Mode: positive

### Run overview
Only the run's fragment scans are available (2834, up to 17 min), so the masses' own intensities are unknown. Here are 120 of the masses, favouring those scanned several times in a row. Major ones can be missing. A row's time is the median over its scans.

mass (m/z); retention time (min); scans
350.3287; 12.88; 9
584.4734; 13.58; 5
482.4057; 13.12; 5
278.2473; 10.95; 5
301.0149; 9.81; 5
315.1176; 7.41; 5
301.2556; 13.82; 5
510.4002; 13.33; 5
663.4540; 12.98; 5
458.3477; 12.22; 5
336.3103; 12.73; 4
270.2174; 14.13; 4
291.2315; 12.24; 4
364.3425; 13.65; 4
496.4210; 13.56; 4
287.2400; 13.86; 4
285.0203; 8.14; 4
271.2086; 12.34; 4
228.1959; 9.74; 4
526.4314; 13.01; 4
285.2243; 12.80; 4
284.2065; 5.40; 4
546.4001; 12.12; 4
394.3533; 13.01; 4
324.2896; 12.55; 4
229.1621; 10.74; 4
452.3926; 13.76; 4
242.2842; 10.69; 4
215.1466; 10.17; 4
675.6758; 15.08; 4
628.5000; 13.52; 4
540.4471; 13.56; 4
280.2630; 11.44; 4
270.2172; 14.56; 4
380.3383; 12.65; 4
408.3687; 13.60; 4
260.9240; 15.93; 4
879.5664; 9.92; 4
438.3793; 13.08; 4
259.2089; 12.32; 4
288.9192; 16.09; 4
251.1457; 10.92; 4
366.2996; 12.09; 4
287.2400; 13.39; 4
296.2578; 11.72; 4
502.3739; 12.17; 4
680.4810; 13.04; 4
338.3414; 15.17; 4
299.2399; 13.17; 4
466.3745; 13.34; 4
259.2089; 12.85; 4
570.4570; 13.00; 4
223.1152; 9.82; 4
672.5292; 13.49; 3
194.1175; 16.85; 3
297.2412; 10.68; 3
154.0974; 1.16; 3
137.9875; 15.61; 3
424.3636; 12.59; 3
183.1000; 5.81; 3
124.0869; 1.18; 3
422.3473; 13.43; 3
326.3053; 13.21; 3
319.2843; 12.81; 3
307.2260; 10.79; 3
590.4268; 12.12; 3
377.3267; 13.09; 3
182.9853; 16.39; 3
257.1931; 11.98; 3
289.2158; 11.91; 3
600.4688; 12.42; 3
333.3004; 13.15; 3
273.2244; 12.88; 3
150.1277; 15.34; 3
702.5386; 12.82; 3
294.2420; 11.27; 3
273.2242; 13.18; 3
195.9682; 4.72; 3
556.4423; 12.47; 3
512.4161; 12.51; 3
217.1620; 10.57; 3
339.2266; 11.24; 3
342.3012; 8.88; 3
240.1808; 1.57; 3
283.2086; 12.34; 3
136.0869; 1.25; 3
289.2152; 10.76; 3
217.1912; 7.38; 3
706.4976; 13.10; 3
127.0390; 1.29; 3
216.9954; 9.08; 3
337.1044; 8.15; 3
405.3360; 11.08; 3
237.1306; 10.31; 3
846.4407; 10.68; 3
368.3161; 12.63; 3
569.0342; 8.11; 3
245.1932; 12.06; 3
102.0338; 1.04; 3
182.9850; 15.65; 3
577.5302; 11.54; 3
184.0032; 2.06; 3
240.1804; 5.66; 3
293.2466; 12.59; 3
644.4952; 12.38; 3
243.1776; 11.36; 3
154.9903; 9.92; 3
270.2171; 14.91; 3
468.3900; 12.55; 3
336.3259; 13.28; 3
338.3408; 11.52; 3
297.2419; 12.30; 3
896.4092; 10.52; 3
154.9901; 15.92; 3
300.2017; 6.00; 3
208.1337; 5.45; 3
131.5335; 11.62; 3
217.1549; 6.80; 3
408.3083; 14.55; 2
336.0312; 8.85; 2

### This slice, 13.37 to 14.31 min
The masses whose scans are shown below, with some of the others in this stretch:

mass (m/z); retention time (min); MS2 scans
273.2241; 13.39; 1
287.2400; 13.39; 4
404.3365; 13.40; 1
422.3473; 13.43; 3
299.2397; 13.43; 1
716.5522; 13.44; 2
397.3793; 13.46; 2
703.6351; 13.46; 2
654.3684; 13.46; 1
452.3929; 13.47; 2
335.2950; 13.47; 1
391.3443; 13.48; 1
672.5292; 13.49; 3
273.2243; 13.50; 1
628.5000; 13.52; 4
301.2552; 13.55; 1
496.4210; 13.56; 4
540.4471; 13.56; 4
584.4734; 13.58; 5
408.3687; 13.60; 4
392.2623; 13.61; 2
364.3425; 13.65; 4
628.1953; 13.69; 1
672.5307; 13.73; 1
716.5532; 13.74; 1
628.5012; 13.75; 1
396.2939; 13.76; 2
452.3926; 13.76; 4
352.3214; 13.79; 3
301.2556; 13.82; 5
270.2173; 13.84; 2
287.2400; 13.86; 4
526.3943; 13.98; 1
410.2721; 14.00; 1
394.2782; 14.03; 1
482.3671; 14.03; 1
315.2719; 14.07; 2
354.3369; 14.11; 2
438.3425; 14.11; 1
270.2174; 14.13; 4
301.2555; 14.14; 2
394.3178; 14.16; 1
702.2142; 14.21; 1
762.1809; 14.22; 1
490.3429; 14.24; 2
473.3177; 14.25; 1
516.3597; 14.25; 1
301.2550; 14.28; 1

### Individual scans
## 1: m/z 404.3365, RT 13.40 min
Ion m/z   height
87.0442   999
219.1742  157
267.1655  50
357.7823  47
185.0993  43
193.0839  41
Composition C22H46NO5+; not identified further. Another ion of the same compound would help confirm this. Estimated probability 0.95.
Peaks: 87.0442 C4H7O2+; 219.1742 C15H23O+

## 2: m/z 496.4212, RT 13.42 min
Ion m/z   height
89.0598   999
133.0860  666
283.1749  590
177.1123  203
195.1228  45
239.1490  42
Likely formula C26H54O7 ([M+NH4]+, ion C26H58NO7+). Estimated probability 0.92.
Peaks: 195.1228 C8H19O5+; 239.1490 C10H23O6+; 283.1749 C12H27O7+

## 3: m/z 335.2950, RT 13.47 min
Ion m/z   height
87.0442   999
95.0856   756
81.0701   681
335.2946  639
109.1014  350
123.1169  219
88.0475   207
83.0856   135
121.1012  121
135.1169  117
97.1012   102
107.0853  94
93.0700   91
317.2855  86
Composition C22H39O2+; not identified further. Estimated probability 1.00.
Peaks: 81.0701 C6H9+; 83.0856 C6H11+; 87.0442 C4H7O2+; 93.0700 C7H9+; 95.0856 C7H11+; 97.1012 C7H13+; 107.0853 C8H11+; 109.1014 C8H13+; 121.1012 C9H13+; 123.1169 C9H15+; 135.1169 C10H15+; 317.2855 C22H37O+; 335.2946 precursor

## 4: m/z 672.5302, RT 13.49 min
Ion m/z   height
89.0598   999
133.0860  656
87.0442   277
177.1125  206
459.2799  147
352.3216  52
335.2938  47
Likely formula C34H70O11 ([M+NH4]+, ion C34H74NO11+). This scan alone may not settle the call. Estimated probability 0.77.
Possible structures for C34H70O11 [M+NH4]+ (probability): 0.22 CCCCCCCCCCCCCCOCCOCCOCCOCCOCCOCCOCCOCCOCCOCCO; 0.04 CCCCCCCCCCCCC(C)OCCOCCOCCOCCOCCOCCOCCOCCOCCOCCO (in silico); 0.74 something else
Peaks: 87.0442 C4H7O2+; 89.0598 C4H9O2+; 133.0860 C6H13O3+; 177.1125 C8H17O4+; 335.2938 C22H39O2+; 352.3216 C22H42NO2+; 459.2799 C20H43O11+

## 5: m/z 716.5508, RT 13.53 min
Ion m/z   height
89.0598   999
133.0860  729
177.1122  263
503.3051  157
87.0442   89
Likely formula C36H74O12 ([M+NH4]+, ion C36H78NO12+). Estimated probability 0.77.
Possible structures for C36H74O12 [M+NH4]+ (probability): 0.46 CCCCCCCCCCCCCCOCCOCCOCCOCCOCCOCCOCCOCCOCCOCCOCCO; 0.54 something else
Peaks: 87.0442 C4H7O2+; 89.0598 C4H9O2+; 133.0860 C6H13O3+; 177.1122 C8H17O4+; 503.3051 C22H47O12+

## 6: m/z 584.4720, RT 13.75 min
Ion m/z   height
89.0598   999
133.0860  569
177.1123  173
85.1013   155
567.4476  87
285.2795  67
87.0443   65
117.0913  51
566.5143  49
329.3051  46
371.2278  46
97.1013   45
[M+NH4]+ of C30H62O9; a weak lead is CCCCCCCCCCCCCCOCCOCCOCCOCCOCCOCCOCCOCCO or something close to it. Estimated probability 0.65.
Peaks: 85.1013 C6H13+; 87.0443 C4H7O2+; 89.0598 C4H9O2+; 97.1013 C7H13+; 117.0913 C6H13O2+; 133.0860 C6H13O3+; 177.1123 C8H17O4+; 285.2795 C18H37O2+; 371.2278 C16H35O9+; 567.4476 C30H63O9+

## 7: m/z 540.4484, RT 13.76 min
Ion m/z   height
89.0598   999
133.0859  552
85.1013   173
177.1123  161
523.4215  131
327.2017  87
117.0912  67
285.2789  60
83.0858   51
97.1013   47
[M+NH4]+ of C28H58O8; a weak lead is CCCCCCCCCCCCCCOCCOCCOCCOCCOCCOCCOCCO or something close to it. Estimated probability 0.52.
Peaks: 83.0858 C6H11+; 85.1013 C6H13+; 97.1013 C7H13+; 117.0912 C6H13O2+; 285.2789 C18H37O2+; 327.2017 C14H31O8+; 523.4215 C28H59O8+

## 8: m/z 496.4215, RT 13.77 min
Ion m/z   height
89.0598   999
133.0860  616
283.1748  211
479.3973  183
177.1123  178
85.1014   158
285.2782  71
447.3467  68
Likely formula C26H54O7 ([M+NH4]+, ion C26H58NO7+). This scan alone may not settle the call. Estimated probability 0.85.
Possible structures for C26H54O7 [M+NH4]+ (probability): 0.28 3,6,9,12,15,18-Hexaoxadotriacontan-1-ol, CCCCCCCCCCCCCCOCCOCCOCCOCCOCCOCCO; 0.05 CCCCCCCCCCCCC(C)OCCOCCOCCOCCOCCOCCO (in silico); 0.67 something else
Peaks: 85.1014 C6H13+; 283.1748 C12H27O7+; 479.3973 C26H55O7+

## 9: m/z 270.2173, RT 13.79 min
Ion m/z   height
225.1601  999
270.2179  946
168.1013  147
Likely formula C14H27N3O2 ([M+H]+, ion C14H28N3O2+). Estimated probability 0.88.
Peaks: 168.1013 C9H14NO2+; 225.1601 C12H21N2O2+; 270.2179 precursor

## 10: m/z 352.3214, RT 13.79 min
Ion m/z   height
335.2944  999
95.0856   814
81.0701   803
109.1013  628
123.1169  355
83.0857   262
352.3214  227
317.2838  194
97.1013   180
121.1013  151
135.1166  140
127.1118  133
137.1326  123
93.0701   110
Likely formula C22H38O2 ([M+NH4]+, ion C22H42NO2+). Estimated probability 0.77.
Peaks: 81.0701 C6H9+; 83.0857 C6H11+; 93.0701 C7H9+; 95.0856 C7H11+; 97.1013 C7H13+; 109.1013 C8H13+; 121.1013 C9H13+; 123.1169 C9H15+; 127.1118 C8H15O+; 135.1166 C10H15+; 137.1326 C10H17+; 317.2838 C22H37O+; 335.2944 C22H39O2+; 352.3214 precursor

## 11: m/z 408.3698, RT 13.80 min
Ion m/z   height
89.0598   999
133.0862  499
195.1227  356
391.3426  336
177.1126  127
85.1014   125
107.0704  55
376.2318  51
[M+NH4]+ of C22H46O5; a weak lead is 2-[2-[2-(2-tetradecoxyethoxy)ethoxy]ethoxy]ethanol, CCCCCCCCCCCCCCOCCOCCOCCOCCO or something close to it. Estimated probability 0.68. Likely class: Organooxygen compounds.
Peaks: 85.1014 C6H13+; 107.0704 C4H11O3+; 195.1227 C8H19O5+; 391.3426 C22H47O5+

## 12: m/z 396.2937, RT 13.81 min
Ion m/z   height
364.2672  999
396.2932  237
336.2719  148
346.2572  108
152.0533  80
Likely formula C23H41NO2S ([M+H]+, ion C23H42NO2S+). Estimated probability 0.96.
Peaks: 152.0533 C8H10NS+; 336.2719 C21H38NS+; 346.2572 C22H36NS+; 364.2672 C22H38NOS+; 396.2932 precursor

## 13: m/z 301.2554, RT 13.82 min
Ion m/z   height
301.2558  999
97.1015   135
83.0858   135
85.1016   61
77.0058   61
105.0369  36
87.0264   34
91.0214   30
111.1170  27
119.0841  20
Composition C18H37OS+; not identified further. This scan alone may not settle the call. Estimated probability 0.91.
Peaks: 77.0058 C2H5OS+; 83.0858 C6H11+; 85.1016 C6H13+; 87.0264 C4H7S+; 91.0214 C3H7OS+; 97.1015 C7H13+; 105.0369 C4H9OS+; 111.1170 C8H15+; 301.2558 precursor

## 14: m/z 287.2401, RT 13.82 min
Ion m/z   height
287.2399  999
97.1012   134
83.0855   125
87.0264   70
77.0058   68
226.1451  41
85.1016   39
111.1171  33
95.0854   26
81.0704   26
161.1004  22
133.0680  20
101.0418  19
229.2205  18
Likely formula C17H34OS ([M+H]+, ion C17H35OS+). Estimated probability 0.84.
Peaks: 77.0058 C2H5OS+; 81.0704 C6H9+; 83.0855 C6H11+; 85.1016 C6H13+; 87.0264 C4H7S+; 95.0854 C7H11+; 97.1012 C7H13+; 101.0418 C5H9S+; 111.1171 C8H15+; 133.0680 C6H13OS+; 161.1004 C8H17OS+; 287.2399 precursor

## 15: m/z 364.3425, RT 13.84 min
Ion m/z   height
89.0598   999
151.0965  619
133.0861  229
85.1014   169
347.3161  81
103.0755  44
[M+NH4]+ of C20H42O4; a weak lead is 2-[2-(2-tetradecoxyethoxy)ethoxy]ethanol, CCCCCCCCCCCCCCOCCOCCOCCO or something close to it. Estimated probability 0.61.
Peaks: 85.1014 C6H13+; 103.0755 C5H11O2+; 151.0965 C6H15O4+; 347.3161 C20H43O4+

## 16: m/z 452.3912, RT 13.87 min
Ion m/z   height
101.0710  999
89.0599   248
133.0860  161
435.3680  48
Composition C24H54NO6+; not identified further. Some main peaks are unassigned, so the spectrum may be mixed.

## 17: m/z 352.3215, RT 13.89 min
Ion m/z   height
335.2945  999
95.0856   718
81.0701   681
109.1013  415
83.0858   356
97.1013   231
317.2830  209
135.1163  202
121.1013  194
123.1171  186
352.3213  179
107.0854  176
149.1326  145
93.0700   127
Likely formula C22H38O2 ([M+NH4]+, ion C22H42NO2+). Estimated probability 0.77.
Peaks: 81.0701 C6H9+; 83.0858 C6H11+; 93.0700 C7H9+; 95.0856 C7H11+; 97.1013 C7H13+; 107.0854 C8H11+; 109.1013 C8H13+; 121.1013 C9H13+; 123.1171 C9H15+; 135.1163 C10H15+; 149.1326 C11H17+; 317.2830 C22H37O+; 335.2945 C22H39O2+; 352.3213 precursor

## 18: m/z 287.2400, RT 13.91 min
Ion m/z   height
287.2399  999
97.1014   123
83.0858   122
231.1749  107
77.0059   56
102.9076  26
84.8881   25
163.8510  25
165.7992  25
Likely formula C17H34OS ([M+H]+, ion C17H35OS+). This scan alone may not settle the call. Estimated probability 0.80.
Peaks: 77.0059 C2H5OS+; 83.0858 C6H11+; 97.1014 C7H13+; 287.2399 precursor

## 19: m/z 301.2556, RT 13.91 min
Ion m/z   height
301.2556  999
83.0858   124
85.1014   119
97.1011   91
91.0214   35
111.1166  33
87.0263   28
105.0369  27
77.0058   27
Composition C18H37OS+; not identified further. This scan alone may not settle the call. Estimated probability 0.95.
Peaks: 77.0058 C2H5OS+; 83.0858 C6H11+; 85.1014 C6H13+; 87.0263 C4H7S+; 91.0214 C3H7OS+; 97.1011 C7H13+; 105.0369 C4H9OS+; 111.1166 C8H15+; 301.2556 precursor

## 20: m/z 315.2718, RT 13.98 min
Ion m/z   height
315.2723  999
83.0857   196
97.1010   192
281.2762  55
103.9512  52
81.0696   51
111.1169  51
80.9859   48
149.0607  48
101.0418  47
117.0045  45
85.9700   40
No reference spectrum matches. Formula: undetermined. Low-mass fragments fit 111.1169 C8H15+, 97.1010 C7H13+, 83.0857 C6H11+, 81.0696 C6H9+.

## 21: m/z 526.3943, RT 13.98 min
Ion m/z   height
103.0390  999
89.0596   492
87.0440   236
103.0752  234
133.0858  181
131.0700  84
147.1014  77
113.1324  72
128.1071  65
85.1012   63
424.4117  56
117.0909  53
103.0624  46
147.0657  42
Likely formula C26H52O9 ([M+NH4]+, ion C26H56NO9+). Estimated probability 0.98.
Possible structures for C26H52O9 [M+NH4]+ (probability): 0.24 CCCCCCCCCCCCOCCOCCOCCOCCOCCOCCOCC(=O)O; 0.76 something else
Peaks: 85.1012 C6H13+; 87.0440 C4H7O2+; 89.0596 C4H9O2+; 103.0390 C4H7O3+; 103.0752 C5H11O2+; 113.1324 C8H17+; 117.0909 C6H13O2+; 131.0700 C6H11O3+; 133.0858 C6H13O3+; 147.0657 C6H11O4+; 147.1014 C7H15O3+

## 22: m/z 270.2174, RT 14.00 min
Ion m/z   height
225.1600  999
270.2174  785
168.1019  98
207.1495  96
Likely formula C14H27N3O2 ([M+H]+, ion C14H28N3O2+). Estimated probability 0.88.
Peaks: 168.1019 C9H14NO2+; 207.1495 C12H19N2O+; 225.1600 C12H21N2O2+; 270.2174 precursor

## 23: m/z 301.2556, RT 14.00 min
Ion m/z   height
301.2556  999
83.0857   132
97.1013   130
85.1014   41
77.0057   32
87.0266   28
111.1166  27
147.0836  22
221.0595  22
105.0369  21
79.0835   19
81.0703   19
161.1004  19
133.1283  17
Composition C18H37OS+; not identified further. This scan alone may not settle the call. Estimated probability 0.93.
Peaks: 77.0057 C2H5OS+; 81.0703 C6H9+; 83.0857 C6H11+; 85.1014 C6H13+; 87.0266 C4H7S+; 97.1013 C7H13+; 105.0369 C4H9OS+; 111.1166 C8H15+; 147.0836 C7H15OS+; 161.1004 C8H17OS+; 301.2556 precursor

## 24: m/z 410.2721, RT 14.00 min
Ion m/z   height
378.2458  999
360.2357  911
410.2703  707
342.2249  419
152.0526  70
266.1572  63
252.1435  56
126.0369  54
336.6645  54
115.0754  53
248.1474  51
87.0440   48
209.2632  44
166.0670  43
Likely formula C23H39NO3S ([M+H]+, ion C23H40NO3S+). Estimated probability 0.91.
Peaks: 87.0440 C4H7O2+; 115.0754 C6H11O2+; 126.0369 C6H8NS+; 152.0526 C8H10NS+; 248.1474 C15H22NS+; 266.1572 C15H24NOS+; 342.2249 C22H32NS+; 360.2357 C22H34NOS+; 378.2458 C22H36NO2S+; 410.2703 precursor

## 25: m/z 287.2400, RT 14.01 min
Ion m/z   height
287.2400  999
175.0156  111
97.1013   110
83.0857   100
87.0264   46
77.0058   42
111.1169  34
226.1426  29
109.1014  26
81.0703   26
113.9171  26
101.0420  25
Likely formula C17H34OS ([M+H]+, ion C17H35OS+). This scan alone may not settle the call. Estimated probability 0.70.
Peaks: 77.0058 C2H5OS+; 81.0703 C6H9+; 83.0857 C6H11+; 87.0264 C4H7S+; 97.1013 C7H13+; 101.0420 C5H9S+; 109.1014 C8H13+; 111.1169 C8H15+; 287.2400 precursor

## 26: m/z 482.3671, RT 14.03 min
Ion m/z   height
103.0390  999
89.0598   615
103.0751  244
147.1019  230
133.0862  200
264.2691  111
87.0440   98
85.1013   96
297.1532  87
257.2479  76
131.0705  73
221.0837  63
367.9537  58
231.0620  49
Likely formula C24H48O8 ([M+NH4]+, ion C24H52NO8+). Estimated probability 0.94.
Peaks: 85.1013 C6H13+; 87.0440 C4H7O2+; 89.0598 C4H9O2+; 103.0390 C4H7O3+; 103.0751 C5H11O2+; 131.0705 C6H11O3+; 133.0862 C6H13O3+; 147.1019 C7H15O3+; 257.2479 C16H33O2+; 264.2691 C18H34N+; 297.1532 C12H25O8+

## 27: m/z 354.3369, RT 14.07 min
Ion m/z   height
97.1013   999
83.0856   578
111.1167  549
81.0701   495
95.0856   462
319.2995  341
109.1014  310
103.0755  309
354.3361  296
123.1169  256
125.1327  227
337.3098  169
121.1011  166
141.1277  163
Composition C22H44NO2+; not identified further. Estimated probability 0.96.
Peaks: 81.0701 C6H9+; 83.0856 C6H11+; 95.0856 C7H11+; 97.1013 C7H13+; 103.0755 C5H11O2+; 109.1014 C8H13+; 111.1167 C8H15+; 121.1011 C9H13+; 123.1169 C9H15+; 125.1327 C9H17+; 141.1277 C9H17O+; 319.2995 C22H39O+; 337.3098 C22H41O2+; 354.3361 precursor

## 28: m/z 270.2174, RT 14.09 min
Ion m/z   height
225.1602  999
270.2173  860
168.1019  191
Likely formula C14H27N3O2 ([M+H]+, ion C14H28N3O2+). Estimated probability 0.90.
Peaks: 168.1019 C9H14NO2+; 225.1602 C12H21N2O2+; 270.2173 precursor

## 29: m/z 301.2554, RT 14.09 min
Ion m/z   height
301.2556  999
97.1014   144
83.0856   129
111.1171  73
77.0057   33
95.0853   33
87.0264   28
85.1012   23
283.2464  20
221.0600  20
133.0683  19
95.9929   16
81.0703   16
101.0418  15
Likely formula C18H36OS ([M+H]+, ion C18H37OS+). Estimated probability 0.72.
Peaks: 77.0057 C2H5OS+; 81.0703 C6H9+; 83.0856 C6H11+; 85.1012 C6H13+; 87.0264 C4H7S+; 95.0853 C7H11+; 97.1014 C7H13+; 101.0418 C5H9S+; 111.1171 C8H15+; 133.0683 C6H13OS+; 283.2464 C18H35S+; 301.2556 precursor

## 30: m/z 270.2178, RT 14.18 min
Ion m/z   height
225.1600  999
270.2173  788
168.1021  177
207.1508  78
Likely formula C14H27N3O2 ([M+H]+, ion C14H28N3O2+). Estimated probability 0.88.
Peaks: 168.1021 C9H14NO2+; 225.1600 C12H21N2O2+; 270.2173 precursor

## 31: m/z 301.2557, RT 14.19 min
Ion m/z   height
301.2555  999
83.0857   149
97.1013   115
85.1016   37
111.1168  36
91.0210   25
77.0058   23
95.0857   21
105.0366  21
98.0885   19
Composition C18H37OS+; not identified further. This scan alone may not settle the call. Estimated probability 0.95.
Peaks: 77.0058 C2H5OS+; 83.0857 C6H11+; 85.1016 C6H13+; 91.0210 C3H7OS+; 95.0857 C7H11+; 97.1013 C7H13+; 105.0366 C4H9OS+; 111.1168 C8H15+; 301.2555 precursor

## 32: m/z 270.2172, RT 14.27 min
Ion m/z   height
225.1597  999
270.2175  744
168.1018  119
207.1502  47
Likely formula C14H27N3O2 ([M+H]+, ion C14H28N3O2+). Estimated probability 0.88.
Peaks: 168.1018 C9H14NO2+; 207.1502 C12H19N2O+; 225.1597 C12H21N2O2+; 270.2175 precursor

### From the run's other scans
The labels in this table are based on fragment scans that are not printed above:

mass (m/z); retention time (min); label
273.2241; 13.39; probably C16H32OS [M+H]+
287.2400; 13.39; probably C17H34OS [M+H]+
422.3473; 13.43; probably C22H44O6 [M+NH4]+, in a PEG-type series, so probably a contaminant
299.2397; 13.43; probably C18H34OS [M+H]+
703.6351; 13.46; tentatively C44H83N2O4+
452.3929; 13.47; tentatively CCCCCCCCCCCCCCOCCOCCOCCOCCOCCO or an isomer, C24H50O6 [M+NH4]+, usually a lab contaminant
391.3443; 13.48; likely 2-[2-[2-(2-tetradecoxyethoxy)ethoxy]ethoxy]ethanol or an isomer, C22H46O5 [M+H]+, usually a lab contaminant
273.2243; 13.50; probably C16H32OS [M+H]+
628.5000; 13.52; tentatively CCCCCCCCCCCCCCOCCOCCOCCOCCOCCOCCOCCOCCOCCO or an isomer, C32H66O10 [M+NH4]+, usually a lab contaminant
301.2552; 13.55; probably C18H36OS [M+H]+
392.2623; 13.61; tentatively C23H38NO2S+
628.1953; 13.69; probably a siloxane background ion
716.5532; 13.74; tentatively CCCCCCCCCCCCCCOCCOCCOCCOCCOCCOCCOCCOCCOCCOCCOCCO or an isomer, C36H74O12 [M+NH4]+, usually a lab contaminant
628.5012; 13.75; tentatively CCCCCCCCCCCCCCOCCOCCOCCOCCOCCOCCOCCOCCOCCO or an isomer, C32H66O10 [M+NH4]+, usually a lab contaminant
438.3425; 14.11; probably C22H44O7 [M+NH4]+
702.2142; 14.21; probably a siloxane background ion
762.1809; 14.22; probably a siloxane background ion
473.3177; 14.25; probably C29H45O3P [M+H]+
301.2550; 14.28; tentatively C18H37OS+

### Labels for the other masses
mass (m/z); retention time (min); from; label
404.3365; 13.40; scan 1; probably C22H46NO5+
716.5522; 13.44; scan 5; probably C36H74O12 [M+NH4]+, in a PEG-type series, so probably a contaminant
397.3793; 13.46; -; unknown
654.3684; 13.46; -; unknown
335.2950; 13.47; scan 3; C22H39O2+
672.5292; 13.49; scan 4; probably C34H70O11 [M+NH4]+, in a PEG-type series, so probably a contaminant
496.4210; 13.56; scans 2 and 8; probably C26H54O7 [M+NH4]+, in a PEG-type series, so probably a contaminant
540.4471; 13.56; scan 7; tentatively CCCCCCCCCCCCCCOCCOCCOCCOCCOCCOCCOCCO or an isomer, C28H58O8 [M+NH4]+, usually a lab contaminant
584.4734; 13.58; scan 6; tentatively CCCCCCCCCCCCCCOCCOCCOCCOCCOCCOCCOCCOCCO or an isomer, C30H62O9 [M+NH4]+, usually a lab contaminant
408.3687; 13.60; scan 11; tentatively 2-[2-[2-(2-tetradecoxyethoxy)ethoxy]ethoxy]ethanol or an isomer, C22H46O5 [M+NH4]+, usually a lab contaminant
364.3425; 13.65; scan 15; tentatively 2-[2-(2-tetradecoxyethoxy)ethoxy]ethanol or an isomer, C20H42O4 [M+NH4]+, usually a lab contaminant
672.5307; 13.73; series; probably a PEG-type polymer or detergent, one of a series with steps of C2H4O
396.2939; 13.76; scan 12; probably C23H41NO2S [M+H]+
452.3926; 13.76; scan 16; probably C24H54NO6+ (the spectrum may be mixed), in a PEG-type series, so probably a contaminant
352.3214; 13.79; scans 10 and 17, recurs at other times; probably C22H38O2 [M+NH4]+ (perhaps background, or a peak's tail)
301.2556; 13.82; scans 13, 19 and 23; probably C18H37OS+
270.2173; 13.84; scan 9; probably C14H27N3O2 [M+H]+
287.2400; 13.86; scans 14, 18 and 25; probably C17H34OS [M+H]+
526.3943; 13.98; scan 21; probably C26H52O9 [M+NH4]+
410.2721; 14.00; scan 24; probably C23H39NO3S [M+H]+
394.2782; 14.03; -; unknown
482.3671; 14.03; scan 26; probably C24H48O8 [M+NH4]+
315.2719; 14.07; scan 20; unknown
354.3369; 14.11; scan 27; C22H44NO2+
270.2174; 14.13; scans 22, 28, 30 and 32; probably C14H27N3O2 [M+H]+
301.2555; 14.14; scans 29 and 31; probably C18H36OS [M+H]+
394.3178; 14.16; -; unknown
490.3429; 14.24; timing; probably [M+NH4]+ of the molecule that gives 473.3177 (C29H45O3P)
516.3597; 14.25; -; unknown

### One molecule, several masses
- At 14.25 min, 2 masses probably come from one molecule, C29H45O3P: 473.3177 [M+H]+ and 490.3429 [M+NH4]+.